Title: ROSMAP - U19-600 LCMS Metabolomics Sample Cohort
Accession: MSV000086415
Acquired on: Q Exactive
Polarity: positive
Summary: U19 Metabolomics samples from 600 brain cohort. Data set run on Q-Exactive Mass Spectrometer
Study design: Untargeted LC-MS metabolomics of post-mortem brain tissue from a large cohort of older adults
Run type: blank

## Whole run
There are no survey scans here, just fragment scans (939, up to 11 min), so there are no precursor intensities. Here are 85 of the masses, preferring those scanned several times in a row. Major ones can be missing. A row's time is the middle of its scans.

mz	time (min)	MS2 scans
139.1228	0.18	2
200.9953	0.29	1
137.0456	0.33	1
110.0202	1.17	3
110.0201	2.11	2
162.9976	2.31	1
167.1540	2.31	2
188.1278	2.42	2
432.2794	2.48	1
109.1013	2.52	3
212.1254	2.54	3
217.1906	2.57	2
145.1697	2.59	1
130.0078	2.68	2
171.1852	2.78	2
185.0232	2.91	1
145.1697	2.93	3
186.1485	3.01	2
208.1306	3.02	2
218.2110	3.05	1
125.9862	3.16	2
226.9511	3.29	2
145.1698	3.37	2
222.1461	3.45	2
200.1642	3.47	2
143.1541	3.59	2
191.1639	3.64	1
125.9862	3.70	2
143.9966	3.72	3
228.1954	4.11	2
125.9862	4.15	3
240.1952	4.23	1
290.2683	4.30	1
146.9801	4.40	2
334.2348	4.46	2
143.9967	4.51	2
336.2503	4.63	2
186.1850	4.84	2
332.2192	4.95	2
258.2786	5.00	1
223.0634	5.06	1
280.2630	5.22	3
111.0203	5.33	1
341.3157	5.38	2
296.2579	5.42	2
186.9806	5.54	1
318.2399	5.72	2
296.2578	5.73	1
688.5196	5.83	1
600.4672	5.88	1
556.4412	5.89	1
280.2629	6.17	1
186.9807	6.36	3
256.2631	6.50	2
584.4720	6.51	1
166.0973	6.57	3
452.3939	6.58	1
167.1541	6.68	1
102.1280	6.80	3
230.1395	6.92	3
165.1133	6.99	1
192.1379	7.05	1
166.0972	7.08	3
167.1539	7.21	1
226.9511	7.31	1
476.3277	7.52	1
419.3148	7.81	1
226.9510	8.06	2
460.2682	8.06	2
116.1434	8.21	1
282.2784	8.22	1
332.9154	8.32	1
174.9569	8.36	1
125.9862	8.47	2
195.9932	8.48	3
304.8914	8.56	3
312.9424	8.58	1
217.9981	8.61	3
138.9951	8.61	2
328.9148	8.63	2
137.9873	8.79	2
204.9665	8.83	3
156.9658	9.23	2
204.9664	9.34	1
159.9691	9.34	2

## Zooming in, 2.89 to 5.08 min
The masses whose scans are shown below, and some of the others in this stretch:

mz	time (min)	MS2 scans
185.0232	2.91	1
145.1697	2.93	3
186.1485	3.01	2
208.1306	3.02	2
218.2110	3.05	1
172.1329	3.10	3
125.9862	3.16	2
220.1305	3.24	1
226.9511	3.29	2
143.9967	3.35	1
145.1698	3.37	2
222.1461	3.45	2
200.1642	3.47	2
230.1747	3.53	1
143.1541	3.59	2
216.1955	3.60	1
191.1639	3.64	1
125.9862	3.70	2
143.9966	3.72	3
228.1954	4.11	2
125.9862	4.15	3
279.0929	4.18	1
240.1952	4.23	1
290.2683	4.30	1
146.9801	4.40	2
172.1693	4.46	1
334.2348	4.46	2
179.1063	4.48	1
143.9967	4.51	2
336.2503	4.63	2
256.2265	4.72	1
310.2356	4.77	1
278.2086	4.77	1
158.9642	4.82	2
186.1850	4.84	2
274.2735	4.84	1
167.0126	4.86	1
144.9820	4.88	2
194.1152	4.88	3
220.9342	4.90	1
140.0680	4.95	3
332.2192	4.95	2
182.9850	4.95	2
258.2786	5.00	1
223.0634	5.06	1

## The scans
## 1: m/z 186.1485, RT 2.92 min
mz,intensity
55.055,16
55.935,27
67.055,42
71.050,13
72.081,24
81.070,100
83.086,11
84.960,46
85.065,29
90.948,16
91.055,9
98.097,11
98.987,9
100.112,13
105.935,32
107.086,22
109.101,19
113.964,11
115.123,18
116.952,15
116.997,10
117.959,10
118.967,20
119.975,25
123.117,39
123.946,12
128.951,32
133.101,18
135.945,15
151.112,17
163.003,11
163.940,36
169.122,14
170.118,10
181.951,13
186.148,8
Composition C10H20NO2+; not identified further. (p = 0.99).
Assigned peaks:
  55.055 C4H7+
  67.055 C5H7+
  71.050 C4H7O+
  81.070 C6H9+
  83.086 C6H11+
  85.065 C5H9O+
  91.055 C7H7+
  107.086 C8H11+
  109.101 C8H13+
  123.117 C9H15+
  133.101 C10H13+
  151.112 C10H15O+
  169.122 C10H17O2+
  170.118 C9H16NO2+
  186.148 C10H20NO2+ (precursor)

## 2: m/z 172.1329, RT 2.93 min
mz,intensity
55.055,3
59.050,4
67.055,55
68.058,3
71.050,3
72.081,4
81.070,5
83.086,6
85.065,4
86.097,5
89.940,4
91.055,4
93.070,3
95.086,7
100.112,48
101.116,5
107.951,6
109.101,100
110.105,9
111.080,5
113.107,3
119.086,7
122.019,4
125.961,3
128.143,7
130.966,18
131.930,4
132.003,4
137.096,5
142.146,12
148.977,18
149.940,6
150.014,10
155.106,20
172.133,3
Composition C9H18NO2+; not identified further. (p = 1.00).
Assigned peaks:
  67.055 C5H7+
  81.070 C6H9+
  83.086 C6H11+
  95.086 C7H11+
  109.101 C8H13+
  111.080 C7H11O+
  119.086 C9H11+
  137.096 C9H13O+
  155.106 C9H15O2+
  172.133 C9H18NO2+ (precursor)

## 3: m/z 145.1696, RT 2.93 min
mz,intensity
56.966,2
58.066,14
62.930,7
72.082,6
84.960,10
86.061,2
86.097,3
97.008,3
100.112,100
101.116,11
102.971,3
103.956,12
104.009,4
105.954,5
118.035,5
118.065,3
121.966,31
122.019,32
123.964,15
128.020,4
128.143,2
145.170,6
C8H21N2+; most likely C8H20N2 as [M+H]+. No structure assigned. (p = 0.91). Class: Organonitrogen compounds.
Possible structures for C8H20N2 [M+H]+ (probability):
  0.32 N,N'-diethylbutane-1,4-diamine, CCNCCCCNCC
  0.68 none of these
Assigned peaks:
  58.066 C3H8N+
  72.082 C4H10N+
  100.112 C6H14N+
  145.170 C8H21N2+ (precursor)

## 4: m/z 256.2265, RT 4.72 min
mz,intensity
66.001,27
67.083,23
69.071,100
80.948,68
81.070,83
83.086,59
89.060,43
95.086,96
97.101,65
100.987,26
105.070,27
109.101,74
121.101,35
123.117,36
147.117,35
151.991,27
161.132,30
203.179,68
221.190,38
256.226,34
C15H30NO2+; most likely C15H26O2 as [M+NH4]+. No structure assigned. (p = 0.85).
Assigned peaks:
  69.071 C5H9+
  81.070 C6H9+
  83.086 C6H11+
  95.086 C7H11+
  97.101 C7H13+
  105.070 C8H9+
  109.101 C8H13+
  121.101 C9H13+
  123.117 C9H15+
  161.132 C12H17+
  203.179 C15H23+
  221.190 C15H25O+
  256.226 C15H30NO2+ (precursor)

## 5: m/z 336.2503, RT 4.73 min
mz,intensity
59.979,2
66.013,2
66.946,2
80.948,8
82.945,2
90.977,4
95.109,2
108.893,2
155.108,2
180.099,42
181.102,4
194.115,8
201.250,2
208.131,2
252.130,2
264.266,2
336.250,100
Best ion formula, uncertain: C18H35NNaO3+. A better scan would help confirm this. (p = 0.69).
Assigned peaks:
  180.099 C8H15NNaO2+
  194.115 C9H17NNaO2+
  208.131 C10H19NNaO2+
  264.266 C16H35NNa+
  336.250 C18H35NNaO3+ (precursor)

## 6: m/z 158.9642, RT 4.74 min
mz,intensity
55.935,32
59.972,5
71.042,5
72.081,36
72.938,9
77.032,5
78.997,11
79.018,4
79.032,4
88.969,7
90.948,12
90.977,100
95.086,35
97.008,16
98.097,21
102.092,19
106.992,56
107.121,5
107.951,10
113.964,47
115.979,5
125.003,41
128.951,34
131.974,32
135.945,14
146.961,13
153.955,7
Likely salt cluster ion. A better scan would help confirm this. (p = 0.78)

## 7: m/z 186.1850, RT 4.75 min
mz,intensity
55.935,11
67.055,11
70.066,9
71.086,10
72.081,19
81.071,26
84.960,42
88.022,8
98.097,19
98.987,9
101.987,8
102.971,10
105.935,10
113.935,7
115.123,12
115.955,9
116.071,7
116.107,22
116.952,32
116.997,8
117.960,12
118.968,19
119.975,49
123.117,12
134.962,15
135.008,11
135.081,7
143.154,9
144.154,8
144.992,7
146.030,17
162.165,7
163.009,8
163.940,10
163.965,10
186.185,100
C11H24NO+; most likely C11H23NO as [M+H]+. No structure assigned. Some main peaks are unassigned, so the spectrum may be mixed.

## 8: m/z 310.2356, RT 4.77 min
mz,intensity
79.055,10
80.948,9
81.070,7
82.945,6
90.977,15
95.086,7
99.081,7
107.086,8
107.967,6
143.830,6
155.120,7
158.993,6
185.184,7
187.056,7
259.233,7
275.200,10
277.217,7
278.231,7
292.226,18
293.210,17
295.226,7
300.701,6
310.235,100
Composition C16H33NNaO3+; not identified further. Another ion of the same compound would help confirm this.

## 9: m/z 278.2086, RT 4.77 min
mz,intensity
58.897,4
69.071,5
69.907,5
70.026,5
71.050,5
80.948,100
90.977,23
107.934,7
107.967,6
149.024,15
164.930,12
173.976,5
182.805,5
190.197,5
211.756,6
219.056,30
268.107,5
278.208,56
Composition C15H29NNaO2+; not identified further. Another ion of the same compound would help confirm this. Some main peaks are unassigned, so the spectrum may be mixed.

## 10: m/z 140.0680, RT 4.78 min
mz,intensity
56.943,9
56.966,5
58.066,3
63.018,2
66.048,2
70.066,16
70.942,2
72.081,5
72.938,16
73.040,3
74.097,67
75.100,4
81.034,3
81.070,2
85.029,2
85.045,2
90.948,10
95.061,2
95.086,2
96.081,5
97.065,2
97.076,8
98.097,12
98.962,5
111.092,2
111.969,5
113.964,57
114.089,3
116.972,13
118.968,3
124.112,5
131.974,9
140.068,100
No annotation.

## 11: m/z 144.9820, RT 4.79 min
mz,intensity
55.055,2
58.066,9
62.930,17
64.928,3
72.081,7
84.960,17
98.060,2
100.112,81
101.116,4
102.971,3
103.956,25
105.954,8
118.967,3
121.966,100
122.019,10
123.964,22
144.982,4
Likely inorganic or metal-containing ion. (p = 0.80)

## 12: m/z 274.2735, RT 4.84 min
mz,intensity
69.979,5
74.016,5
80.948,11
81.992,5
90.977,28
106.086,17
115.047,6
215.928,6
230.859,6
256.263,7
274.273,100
Composition C16H36NO2+; not identified further.

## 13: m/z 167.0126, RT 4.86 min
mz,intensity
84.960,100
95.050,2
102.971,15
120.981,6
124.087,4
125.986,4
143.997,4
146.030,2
Probably not a sample metabolite as such: calcium adduct ion, CaC5H7N2O2+. (p = 0.89)

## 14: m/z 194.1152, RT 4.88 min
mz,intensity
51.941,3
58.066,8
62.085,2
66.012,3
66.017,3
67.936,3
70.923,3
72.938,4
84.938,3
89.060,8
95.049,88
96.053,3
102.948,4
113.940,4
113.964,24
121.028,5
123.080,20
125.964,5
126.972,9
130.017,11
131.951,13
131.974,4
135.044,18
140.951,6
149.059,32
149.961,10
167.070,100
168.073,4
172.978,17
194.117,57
Likely inorganic or metal-containing ion. A better scan would help confirm this. (p = 0.78)

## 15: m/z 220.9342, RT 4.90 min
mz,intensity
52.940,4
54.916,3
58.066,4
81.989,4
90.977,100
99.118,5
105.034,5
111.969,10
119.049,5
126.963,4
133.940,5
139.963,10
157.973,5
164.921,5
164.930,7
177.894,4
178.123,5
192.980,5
Likely inorganic or metal-containing ion. (p = 0.80)

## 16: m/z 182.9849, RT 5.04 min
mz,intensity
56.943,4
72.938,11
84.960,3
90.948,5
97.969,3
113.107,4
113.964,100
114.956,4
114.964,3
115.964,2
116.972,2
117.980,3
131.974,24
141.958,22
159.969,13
Likely inorganic or metal-containing ion. (p = 0.80)

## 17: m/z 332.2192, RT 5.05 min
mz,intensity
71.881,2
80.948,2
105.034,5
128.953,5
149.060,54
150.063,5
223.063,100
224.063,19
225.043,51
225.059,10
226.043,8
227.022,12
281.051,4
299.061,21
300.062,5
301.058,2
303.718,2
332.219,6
Likely metal adduct ion. (p = 0.82)

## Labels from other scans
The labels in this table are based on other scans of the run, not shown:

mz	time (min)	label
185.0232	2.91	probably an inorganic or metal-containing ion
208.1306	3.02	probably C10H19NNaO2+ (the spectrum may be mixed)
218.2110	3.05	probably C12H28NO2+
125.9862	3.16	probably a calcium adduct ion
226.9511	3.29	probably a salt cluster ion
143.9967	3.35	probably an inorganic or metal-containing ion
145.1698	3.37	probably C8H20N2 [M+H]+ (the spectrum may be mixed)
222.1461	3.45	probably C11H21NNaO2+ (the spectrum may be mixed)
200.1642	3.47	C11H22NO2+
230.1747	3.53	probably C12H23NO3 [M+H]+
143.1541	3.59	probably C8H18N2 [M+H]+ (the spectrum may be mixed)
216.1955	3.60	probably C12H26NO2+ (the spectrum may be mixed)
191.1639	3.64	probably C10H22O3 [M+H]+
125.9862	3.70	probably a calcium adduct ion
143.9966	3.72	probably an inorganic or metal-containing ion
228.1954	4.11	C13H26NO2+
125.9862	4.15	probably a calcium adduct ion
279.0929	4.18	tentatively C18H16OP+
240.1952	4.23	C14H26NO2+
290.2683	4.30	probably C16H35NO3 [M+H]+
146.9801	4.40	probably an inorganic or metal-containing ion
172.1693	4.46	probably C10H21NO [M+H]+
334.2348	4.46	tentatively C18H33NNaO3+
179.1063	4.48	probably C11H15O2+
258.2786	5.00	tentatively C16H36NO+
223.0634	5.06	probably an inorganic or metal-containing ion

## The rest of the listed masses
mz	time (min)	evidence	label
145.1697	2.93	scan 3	probably C8H20N2 [M+H]+
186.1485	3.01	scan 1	C10H20NO2+
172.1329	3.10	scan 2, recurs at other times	C9H18NO2+ (perhaps background, or a peak's tail)
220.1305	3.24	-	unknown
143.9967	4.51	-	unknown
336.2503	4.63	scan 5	tentatively C18H35NNaO3+
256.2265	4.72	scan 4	probably C15H26O2 [M+NH4]+
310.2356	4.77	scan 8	probably C16H33NNaO3+
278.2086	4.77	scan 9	probably C15H29NNaO2+ (the spectrum may be mixed)
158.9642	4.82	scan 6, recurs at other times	probably a salt cluster ion (perhaps background, or a peak's tail)
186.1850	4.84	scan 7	probably C11H23NO [M+H]+ (the spectrum may be mixed)
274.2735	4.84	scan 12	probably C16H36NO2+
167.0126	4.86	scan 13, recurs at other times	probably a calcium adduct ion (perhaps background, or a peak's tail)
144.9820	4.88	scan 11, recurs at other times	probably an inorganic or metal-containing ion (perhaps background, or a peak's tail)
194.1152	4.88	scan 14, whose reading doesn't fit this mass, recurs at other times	unknown (perhaps background, or a peak's tail)
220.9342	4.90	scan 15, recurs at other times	probably an inorganic or metal-containing ion (perhaps background, or a peak's tail)
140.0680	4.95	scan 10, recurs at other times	unknown (perhaps background, or a peak's tail)
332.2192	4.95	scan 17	probably a metal adduct ion
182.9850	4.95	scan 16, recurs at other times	probably an inorganic or metal-containing ion (perhaps background, or a peak's tail)